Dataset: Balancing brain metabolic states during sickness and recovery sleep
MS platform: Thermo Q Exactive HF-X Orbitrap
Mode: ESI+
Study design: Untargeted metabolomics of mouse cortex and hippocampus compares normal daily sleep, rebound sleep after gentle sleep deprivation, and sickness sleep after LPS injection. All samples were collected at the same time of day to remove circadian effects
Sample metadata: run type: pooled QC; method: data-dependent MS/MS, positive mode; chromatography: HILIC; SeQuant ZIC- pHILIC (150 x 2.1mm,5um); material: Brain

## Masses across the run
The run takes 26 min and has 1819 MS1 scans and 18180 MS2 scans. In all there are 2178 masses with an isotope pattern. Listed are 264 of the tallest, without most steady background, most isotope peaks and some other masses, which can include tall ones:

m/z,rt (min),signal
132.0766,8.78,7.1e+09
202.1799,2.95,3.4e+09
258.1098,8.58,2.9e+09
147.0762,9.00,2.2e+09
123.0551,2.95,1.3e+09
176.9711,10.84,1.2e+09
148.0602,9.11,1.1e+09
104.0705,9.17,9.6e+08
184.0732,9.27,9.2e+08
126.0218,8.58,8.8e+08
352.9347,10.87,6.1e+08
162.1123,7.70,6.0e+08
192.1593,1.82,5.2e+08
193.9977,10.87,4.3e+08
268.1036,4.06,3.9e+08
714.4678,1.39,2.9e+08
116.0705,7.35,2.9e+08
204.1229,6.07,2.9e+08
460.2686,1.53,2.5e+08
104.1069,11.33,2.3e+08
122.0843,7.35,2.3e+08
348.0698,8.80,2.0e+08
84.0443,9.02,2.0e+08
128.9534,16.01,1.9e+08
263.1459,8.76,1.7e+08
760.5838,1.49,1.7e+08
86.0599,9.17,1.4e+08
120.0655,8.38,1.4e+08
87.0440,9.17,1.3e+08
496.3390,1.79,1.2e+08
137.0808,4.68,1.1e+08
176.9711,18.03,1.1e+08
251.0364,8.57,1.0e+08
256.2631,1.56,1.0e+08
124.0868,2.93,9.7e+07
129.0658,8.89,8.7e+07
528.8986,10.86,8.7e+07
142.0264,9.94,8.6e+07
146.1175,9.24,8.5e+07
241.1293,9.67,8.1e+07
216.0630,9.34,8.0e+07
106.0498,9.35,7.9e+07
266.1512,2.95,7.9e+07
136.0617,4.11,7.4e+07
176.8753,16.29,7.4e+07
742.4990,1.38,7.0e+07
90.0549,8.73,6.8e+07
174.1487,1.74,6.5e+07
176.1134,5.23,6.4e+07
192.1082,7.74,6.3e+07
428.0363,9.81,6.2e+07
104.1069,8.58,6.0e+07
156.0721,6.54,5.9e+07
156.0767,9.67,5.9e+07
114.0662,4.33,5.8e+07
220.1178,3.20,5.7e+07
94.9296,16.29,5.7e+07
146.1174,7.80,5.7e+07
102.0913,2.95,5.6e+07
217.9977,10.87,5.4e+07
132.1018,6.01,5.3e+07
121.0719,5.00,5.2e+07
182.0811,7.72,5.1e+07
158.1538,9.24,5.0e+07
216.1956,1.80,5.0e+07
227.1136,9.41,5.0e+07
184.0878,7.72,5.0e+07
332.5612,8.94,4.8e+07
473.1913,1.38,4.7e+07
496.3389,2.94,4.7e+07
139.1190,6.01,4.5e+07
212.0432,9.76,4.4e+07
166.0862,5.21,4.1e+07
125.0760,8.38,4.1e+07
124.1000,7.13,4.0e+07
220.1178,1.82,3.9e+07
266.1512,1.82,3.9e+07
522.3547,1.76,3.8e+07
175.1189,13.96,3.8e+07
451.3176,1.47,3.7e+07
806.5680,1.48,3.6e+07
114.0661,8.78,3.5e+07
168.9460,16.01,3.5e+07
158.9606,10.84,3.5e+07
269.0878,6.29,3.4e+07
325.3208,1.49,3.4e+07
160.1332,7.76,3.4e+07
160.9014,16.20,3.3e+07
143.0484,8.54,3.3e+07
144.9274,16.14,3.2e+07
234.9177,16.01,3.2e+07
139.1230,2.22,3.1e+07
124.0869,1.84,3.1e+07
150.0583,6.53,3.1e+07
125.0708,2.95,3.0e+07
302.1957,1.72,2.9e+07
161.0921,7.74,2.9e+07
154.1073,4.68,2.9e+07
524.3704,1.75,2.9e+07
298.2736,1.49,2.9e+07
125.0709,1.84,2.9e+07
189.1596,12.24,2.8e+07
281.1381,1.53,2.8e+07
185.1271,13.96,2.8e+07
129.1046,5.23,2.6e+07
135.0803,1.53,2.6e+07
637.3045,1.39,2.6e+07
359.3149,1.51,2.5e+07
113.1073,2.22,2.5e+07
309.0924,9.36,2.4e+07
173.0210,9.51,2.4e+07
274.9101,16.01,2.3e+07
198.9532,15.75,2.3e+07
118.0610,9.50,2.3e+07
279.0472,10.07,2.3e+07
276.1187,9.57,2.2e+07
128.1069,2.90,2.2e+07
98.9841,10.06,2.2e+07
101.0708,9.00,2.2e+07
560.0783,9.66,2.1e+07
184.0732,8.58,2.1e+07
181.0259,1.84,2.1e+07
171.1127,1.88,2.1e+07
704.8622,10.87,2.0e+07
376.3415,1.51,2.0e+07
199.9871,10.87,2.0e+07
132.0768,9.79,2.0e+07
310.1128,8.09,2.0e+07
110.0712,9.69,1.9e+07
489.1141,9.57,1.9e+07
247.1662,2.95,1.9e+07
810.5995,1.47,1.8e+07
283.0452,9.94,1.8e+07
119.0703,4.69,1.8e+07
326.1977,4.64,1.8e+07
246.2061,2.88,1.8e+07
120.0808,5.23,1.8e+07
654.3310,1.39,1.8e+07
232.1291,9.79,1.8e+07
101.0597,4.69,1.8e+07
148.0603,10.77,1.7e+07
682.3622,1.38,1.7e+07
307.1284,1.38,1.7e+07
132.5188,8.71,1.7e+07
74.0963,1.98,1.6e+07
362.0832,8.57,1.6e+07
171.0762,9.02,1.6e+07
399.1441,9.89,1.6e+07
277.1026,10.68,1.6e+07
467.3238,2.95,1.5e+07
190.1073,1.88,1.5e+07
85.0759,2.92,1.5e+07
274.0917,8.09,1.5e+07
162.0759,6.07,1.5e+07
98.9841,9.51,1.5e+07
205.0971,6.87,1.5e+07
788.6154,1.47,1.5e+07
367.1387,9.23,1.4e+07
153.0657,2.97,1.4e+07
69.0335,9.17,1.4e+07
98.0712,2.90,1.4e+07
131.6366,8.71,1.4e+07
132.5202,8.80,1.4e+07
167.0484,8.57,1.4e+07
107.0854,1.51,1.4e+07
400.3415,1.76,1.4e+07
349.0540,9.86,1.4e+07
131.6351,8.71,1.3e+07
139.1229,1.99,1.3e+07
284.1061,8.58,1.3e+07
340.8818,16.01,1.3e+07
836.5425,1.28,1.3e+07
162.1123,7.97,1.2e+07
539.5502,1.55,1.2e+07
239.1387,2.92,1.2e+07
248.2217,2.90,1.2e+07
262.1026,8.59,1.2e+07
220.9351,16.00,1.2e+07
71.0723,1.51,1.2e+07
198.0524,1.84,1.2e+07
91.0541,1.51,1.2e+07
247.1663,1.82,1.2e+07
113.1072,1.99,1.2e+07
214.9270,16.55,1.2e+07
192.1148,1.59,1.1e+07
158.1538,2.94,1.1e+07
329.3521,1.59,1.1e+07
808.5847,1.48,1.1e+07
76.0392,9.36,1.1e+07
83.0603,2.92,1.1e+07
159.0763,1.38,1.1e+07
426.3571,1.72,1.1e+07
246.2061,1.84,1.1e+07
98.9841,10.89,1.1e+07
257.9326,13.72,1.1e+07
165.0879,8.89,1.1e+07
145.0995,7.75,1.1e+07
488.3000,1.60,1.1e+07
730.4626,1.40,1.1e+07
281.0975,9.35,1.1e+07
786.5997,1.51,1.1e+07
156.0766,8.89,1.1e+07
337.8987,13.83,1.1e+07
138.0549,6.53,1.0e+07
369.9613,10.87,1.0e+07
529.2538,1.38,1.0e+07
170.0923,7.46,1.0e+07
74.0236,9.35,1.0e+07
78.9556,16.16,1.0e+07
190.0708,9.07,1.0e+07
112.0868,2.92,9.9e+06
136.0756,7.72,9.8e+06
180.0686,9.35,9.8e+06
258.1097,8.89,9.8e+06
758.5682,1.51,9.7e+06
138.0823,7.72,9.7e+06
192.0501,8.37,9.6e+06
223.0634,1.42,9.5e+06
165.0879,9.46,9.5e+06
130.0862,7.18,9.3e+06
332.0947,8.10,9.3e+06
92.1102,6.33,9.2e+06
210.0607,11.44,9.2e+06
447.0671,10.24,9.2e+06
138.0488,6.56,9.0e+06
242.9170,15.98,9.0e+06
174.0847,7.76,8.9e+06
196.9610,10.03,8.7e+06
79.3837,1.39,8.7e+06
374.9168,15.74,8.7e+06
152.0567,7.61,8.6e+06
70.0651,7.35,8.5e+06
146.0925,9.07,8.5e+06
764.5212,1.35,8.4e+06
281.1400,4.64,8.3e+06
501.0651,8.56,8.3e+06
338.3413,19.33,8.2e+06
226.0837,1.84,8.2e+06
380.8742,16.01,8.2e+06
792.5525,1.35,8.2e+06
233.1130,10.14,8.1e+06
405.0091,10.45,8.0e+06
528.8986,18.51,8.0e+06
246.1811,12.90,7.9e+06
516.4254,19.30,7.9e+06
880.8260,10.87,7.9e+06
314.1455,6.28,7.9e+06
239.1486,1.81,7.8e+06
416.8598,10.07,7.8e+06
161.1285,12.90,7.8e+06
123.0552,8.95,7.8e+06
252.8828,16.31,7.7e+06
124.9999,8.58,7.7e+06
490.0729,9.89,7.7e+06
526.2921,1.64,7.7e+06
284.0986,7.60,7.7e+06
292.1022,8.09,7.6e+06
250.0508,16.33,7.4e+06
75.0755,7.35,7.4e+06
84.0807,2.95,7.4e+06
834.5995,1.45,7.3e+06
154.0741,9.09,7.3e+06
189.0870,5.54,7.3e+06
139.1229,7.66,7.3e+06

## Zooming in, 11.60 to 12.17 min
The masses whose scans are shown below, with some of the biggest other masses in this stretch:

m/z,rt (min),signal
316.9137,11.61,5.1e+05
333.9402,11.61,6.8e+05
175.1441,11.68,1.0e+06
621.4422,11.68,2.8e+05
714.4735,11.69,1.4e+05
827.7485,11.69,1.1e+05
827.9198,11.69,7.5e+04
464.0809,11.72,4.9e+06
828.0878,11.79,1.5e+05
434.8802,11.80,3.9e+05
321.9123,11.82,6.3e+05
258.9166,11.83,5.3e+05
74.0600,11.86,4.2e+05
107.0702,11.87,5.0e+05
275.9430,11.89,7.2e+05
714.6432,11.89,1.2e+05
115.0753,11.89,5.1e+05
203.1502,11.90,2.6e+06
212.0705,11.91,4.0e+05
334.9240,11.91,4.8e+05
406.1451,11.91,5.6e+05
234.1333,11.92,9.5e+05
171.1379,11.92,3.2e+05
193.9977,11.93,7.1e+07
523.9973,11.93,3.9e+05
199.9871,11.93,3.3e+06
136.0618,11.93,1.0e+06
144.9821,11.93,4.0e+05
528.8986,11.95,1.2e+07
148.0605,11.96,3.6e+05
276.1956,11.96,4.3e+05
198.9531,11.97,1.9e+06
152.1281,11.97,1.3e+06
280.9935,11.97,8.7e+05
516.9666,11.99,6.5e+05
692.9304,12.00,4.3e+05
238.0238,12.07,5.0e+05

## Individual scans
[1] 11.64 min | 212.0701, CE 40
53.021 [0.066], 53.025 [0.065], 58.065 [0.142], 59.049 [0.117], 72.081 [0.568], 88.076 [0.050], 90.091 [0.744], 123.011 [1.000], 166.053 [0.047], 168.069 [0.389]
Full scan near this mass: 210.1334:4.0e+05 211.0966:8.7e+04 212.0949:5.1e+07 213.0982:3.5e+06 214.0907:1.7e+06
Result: By mass alone: 90.091 C4H12NO+, 72.081 C4H10N+, 59.049 C3H7O+, 58.065 C3H8N+. The spectrum may be mixed.

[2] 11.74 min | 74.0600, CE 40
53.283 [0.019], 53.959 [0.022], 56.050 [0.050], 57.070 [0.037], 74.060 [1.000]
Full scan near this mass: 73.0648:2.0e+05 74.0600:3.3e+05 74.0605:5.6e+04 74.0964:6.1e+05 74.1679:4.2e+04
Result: Ion C3H8NO+, likely [M+H]+ of C3H7NO; structure open. The spectrum may be mixed.

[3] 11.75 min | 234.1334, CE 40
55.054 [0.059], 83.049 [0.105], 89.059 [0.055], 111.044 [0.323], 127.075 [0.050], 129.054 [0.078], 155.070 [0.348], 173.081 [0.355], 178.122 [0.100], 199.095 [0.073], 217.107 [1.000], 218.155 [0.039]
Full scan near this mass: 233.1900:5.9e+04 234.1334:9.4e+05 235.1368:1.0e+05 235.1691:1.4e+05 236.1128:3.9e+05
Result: The ion is C10H20NO5+.
Fragment ions: 217.107 C10H17O5+ (loss of NH3); 173.081 C8H13O4+ (loss of C2H7NO); 155.070 C8H11O3+; 129.054 C6H9O3+ (loss of C4H11NO2); 127.075 C7H11O2+ (loss of C3H9NO3); 111.044 C6H7O2+; 89.059 C4H9O2+ (loss of C6H11NO3); 83.049 C5H7O+ (loss of C5H13NO4); 55.054 C4H7+ (loss of C6H13NO5)

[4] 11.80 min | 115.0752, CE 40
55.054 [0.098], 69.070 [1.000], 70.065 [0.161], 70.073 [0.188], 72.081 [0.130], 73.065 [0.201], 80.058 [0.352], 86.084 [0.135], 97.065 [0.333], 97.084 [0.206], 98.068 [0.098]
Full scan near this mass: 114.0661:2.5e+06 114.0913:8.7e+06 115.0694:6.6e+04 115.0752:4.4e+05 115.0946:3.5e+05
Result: Neutral losses: H2O to 97.065, CH2O2 to 69.070. By mass alone: 97.065 C6H9O+, 73.065 C4H9O+, 70.065 C4H8N+, 69.070 C5H9+, 55.054 C4H7+. The spectrum may be mixed.

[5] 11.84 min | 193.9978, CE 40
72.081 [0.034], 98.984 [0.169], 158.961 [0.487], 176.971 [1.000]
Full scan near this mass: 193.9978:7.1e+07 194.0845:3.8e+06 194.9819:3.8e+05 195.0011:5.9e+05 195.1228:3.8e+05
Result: [M+NH4]+ of CH6O6P2, probably Medronic acid, O=P(O)(O)CP(=O)(O)O.
Possible structures for CH6O6P2 [M+NH4]+ (probability): 0.80 Medronic acid, O=P(O)(O)CP(=O)(O)O; 0.20 not listed
Fragment ions: 176.971 CH7O6P2+ (loss of NH3); 158.961 CH5O5P2+ (loss of H2O + NH3)

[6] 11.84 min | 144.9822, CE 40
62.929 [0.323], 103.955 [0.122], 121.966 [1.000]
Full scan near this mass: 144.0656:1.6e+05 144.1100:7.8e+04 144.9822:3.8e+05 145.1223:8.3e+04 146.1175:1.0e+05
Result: Reads as inorganic or metal-containing ion.

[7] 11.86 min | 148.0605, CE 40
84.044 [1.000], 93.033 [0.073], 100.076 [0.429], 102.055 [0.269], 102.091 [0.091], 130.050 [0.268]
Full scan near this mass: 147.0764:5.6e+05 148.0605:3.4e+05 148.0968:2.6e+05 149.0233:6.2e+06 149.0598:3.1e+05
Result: The ion is C5H10NO4+. Class: Carboxylic acids and derivatives.
Fragment ions: 130.050 C5H8NO3+ (loss of H2O); 102.055 C4H8NO2+ (loss of CH2O2); 84.044 C4H6NO+ (loss of CH2O2 + H2O)

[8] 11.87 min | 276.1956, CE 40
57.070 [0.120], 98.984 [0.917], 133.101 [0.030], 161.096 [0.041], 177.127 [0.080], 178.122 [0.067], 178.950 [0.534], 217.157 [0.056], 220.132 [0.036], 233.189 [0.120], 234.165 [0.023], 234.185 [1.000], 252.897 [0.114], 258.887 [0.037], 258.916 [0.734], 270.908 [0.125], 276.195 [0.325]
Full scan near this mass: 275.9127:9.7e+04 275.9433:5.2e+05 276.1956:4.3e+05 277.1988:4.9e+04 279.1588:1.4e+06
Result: The ion is C17H26NO2+. Some main peaks are unassigned, so the spectrum may be mixed. The spectrum may be mixed.

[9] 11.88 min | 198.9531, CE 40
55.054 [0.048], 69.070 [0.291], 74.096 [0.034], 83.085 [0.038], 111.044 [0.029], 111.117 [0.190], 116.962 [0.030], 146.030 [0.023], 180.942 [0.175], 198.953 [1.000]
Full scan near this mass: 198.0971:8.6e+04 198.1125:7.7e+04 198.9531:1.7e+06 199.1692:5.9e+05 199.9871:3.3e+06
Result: The ion is CH6NaO6P2+.

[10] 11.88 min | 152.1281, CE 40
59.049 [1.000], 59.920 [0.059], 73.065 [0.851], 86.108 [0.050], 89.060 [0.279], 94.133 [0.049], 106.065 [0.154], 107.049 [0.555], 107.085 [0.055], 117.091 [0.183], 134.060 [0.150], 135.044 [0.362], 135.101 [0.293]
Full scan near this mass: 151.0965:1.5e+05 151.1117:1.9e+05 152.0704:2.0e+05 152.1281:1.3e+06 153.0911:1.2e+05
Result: Tentatively 2-(2-Ethoxyethoxy)ethanol, CCOCCOCCO (C6H14O3, [M+NH4]+).
Possible structures for C6H14O3 [M+NH4]+ (probability): 0.67 2-(2-Ethoxyethoxy)ethanol, CCOCCOCCO; 0.33 not listed
Fragment ions: 135.101 C6H15O3+ (loss of NH3); 117.091 C6H13O2+ (loss of H2O + NH3); 89.060 C4H9O2+; 73.065 C4H9O+; 59.049 C3H7O+

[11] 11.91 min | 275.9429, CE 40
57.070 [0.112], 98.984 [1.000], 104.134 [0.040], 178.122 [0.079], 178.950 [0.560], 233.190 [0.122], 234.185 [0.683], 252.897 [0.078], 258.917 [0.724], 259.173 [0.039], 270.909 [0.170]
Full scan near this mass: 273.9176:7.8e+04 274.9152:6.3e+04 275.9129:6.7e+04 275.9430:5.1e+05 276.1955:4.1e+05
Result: Neutral losses: NH3 to 258.917. By mass alone: 57.070 C4H9+.

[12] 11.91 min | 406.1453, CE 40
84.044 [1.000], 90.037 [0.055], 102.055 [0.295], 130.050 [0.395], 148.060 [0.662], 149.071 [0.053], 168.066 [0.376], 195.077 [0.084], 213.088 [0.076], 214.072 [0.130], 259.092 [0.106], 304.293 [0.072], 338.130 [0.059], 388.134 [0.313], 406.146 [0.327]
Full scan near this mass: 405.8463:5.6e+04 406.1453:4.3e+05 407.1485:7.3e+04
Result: [M+H]+ of C15H23N3O10; a weak lead is H-Glu-Glu-Glu-OH, NC(CCC(=O)O)C(=O)NC(CCC(=O)O)C(=O)NC(CCC(=O)O)C(=O)O or something close to it.
Fragment ions: 406.146 C15H24N3O10+ (precursor); 388.134 C15H22N3O9+ (loss of H2O); 259.092 C10H15N2O6+ (loss of C5H9NO4); 214.072 C9H12NO5+ (loss of C6H12N2O5); 213.088 C9H13N2O4+ (loss of C6H11NO6); 168.066 C8H10NO3+; 149.071 C8H9N2O+; 148.060 C5H10NO4+; 130.050 C5H8NO3+; 102.055 C4H8NO2+; 84.044 C4H6NO+

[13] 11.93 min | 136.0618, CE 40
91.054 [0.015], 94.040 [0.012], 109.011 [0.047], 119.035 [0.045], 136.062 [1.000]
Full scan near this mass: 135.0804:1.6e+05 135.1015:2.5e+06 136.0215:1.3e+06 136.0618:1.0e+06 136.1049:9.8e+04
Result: The ion is C5H6N5+. The spectrum may be mixed.

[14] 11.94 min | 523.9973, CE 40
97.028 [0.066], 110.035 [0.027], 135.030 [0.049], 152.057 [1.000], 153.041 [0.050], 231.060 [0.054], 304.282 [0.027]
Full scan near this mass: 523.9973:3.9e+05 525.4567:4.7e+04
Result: [M+H]+ of C10H16N5O14P3, probably Guanosine triphosphate, Nc1nc2c(ncn2C2OC(COP(=O)(O)OP(=O)(O)OP(=O)(O)O)C(O)C2O)c(=O)[nH]1. Class: Purine nucleotides.
Possible structures for C10H16N5O14P3 [M+H]+ (probability): 0.71 Guanosine triphosphate, Nc1nc2c(ncn2C2OC(COP(=O)(O)OP(=O)(O)OP(=O)(O)O)C(O)C2O)c(=O)[nH]1; 0.29 not listed
Fragment ions: 153.041 C5H5N4O2+; 152.057 C5H6N5O+ protonated guanine; 135.030 C5H3N4O+; 97.028 C5H5O2+

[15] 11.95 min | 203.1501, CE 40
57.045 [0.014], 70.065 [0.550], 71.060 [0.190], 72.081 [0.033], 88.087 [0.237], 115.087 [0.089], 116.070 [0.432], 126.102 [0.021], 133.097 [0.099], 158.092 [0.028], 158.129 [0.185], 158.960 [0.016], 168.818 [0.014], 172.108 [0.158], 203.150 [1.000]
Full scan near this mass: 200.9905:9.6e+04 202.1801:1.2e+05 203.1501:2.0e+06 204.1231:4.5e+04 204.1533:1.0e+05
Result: Neutral formula C8H18N4O2 ([M+H]+); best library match Symmetric dimethylarginine, SMILES CN=C(NC)NCCCC(N)C(=O)O. Ambiguous: N,N-dimethylarginine (CN(C)C(=N)NCCCC(N)C(=O)O) fits too. Class: Organic acids and derivatives > Carboxylic acids and derivatives.
Fragment ions: 203.150 C8H19N4O2+ (precursor); 172.108 C7H14N3O2+ (loss of CH5N); 158.129 C7H16N3O+ (loss of CH3NO); 133.097 C5H13N2O2+ (loss of C3H6N2); 126.102 C6H12N3+ (loss of C2H7NO2); 116.070 C5H10NO2+ (loss of C3H9N3); 115.087 C5H11N2O+ (loss of C3H8N2O); 88.087 C3H10N3+ (loss of C5H9NO2); 72.081 C4H10N+ (loss of C4H9N3O2); 71.060 C3H7N2+ (loss of C5H12N2O2); 70.065 C4H8N+ (loss of C4H11N3O2); 57.045 C2H5N2+ (loss of C6H14N2O2)

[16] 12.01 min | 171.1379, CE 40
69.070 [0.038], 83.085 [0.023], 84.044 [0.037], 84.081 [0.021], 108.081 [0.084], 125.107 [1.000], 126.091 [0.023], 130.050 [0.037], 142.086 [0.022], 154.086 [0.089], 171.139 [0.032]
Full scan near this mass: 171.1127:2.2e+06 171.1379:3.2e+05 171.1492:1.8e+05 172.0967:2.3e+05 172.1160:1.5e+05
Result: Best ion formula, uncertain: C10H19O2+. The spectrum may be mixed.

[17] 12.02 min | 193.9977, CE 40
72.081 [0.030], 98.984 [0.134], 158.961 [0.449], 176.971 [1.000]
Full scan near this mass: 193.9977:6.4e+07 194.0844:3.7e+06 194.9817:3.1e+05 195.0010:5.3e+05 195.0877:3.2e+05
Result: [M+NH4]+ of CH6O6P2, probably Medronic acid, O=P(O)(O)CP(=O)(O)O. Class: Organic phosphonic acids and derivatives.
Possible structures for CH6O6P2 [M+NH4]+ (probability): 0.80 Medronic acid, O=P(O)(O)CP(=O)(O)O; 0.20 not listed
Fragment ions: 176.971 CH7O6P2+ (loss of NH3); 158.961 CH5O5P2+ (loss of H2O + NH3)

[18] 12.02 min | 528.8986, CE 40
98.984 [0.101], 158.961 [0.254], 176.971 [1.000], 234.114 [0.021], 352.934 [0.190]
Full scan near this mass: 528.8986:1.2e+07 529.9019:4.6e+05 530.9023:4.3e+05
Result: Reads as inorganic or metal-containing ion.

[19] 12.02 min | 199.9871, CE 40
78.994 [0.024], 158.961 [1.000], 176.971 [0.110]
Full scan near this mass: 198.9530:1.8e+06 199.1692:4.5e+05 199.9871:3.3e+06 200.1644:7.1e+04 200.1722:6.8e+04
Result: Best ion formula, uncertain: C3H8NO5P2+.
Fragment ions: 158.961 CH5O5P2+ (loss of C2H3N)

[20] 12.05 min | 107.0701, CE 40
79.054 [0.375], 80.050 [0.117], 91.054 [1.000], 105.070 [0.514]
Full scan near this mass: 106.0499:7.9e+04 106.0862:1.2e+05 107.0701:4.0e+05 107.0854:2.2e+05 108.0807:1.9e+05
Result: The ion is C4H11O3+. A better scan would help confirm this. Some main peaks are unassigned, so the spectrum may be mixed.

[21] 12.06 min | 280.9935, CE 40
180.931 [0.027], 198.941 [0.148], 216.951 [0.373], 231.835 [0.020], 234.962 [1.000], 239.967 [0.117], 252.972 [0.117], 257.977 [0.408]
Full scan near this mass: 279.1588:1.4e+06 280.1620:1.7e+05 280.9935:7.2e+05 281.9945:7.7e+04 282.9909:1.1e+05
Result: Reads as inorganic or metal-containing ion.

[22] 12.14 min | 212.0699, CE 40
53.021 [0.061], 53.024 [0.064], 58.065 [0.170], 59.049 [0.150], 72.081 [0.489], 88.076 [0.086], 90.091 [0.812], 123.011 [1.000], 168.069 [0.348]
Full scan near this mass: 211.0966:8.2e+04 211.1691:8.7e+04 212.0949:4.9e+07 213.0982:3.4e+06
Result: By mass alone: 90.091 C4H12NO+, 88.076 C4H10NO+, 72.081 C4H10N+, 59.049 C3H7O+, 58.065 C3H8N+. Tentative formulas, best first: C5H14N3O4S+, score 0.10. The spectrum may be mixed.

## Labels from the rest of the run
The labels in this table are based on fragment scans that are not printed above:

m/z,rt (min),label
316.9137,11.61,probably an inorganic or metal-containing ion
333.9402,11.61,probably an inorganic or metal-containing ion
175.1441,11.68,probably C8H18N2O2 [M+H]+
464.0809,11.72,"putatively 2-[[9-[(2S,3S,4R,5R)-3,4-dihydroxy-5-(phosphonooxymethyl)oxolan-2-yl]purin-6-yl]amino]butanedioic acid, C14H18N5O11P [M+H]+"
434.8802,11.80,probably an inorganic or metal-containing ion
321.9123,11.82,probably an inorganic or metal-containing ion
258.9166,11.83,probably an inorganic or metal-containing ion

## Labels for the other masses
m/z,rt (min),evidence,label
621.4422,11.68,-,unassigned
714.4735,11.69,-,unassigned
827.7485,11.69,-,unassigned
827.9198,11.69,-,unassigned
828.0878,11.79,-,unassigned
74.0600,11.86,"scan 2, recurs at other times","probably C3H7NO [M+H]+ (the spectrum may be mixed) (perhaps background, or a peak's tail)"
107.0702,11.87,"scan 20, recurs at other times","probably C4H11O3+ (the spectrum may be mixed) (perhaps background, or a peak's tail)"
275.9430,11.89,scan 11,unassigned
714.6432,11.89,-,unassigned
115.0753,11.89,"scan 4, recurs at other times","unassigned (perhaps background, or a peak's tail)"
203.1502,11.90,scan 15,"putatively Symmetric dimethylarginine or an isomer, C8H18N4O2 [M+H]+"
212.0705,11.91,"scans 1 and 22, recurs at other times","unassigned (perhaps background, or a peak's tail)"
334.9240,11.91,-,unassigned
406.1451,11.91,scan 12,"tentatively H-Glu-Glu-Glu-OH or an isomer, C15H23N3O10 [M+H]+"
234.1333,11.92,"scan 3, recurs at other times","C10H20NO5+ (perhaps background, or a peak's tail)"
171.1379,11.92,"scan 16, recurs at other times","tentatively C10H19O2+ (the spectrum may be mixed) (perhaps background, or a peak's tail)"
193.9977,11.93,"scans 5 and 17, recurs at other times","likely Medronic acid, CH6O6P2 [M+NH4]+ (perhaps background, or a peak's tail)"
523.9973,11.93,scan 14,"likely Guanosine triphosphate, C10H16N5O14P3 [M+H]+"
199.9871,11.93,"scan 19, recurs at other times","tentatively C3H8NO5P2+ (perhaps background, or a peak's tail)"
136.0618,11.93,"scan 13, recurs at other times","probably C5H6N5+ (the spectrum may be mixed) (perhaps background, or a peak's tail)"
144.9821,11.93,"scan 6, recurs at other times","probably an inorganic or metal-containing ion (perhaps background, or a peak's tail)"
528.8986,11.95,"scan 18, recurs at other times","probably an inorganic or metal-containing ion (perhaps background, or a peak's tail)"
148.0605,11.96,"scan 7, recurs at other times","C5H10NO4+ (perhaps background, or a peak's tail)"
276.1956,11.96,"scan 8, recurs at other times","probably C17H26NO2+ (the spectrum may be mixed) (perhaps background, or a peak's tail)"
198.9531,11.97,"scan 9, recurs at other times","probably CH6NaO6P2+ (perhaps background, or a peak's tail)"
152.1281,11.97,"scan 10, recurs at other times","tentatively 2-(2-Ethoxyethoxy)ethanol, C6H14O3 [M+NH4]+, usually a lab contaminant (perhaps background, or a peak's tail)"
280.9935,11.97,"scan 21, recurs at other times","probably an inorganic or metal-containing ion (perhaps background, or a peak's tail)"
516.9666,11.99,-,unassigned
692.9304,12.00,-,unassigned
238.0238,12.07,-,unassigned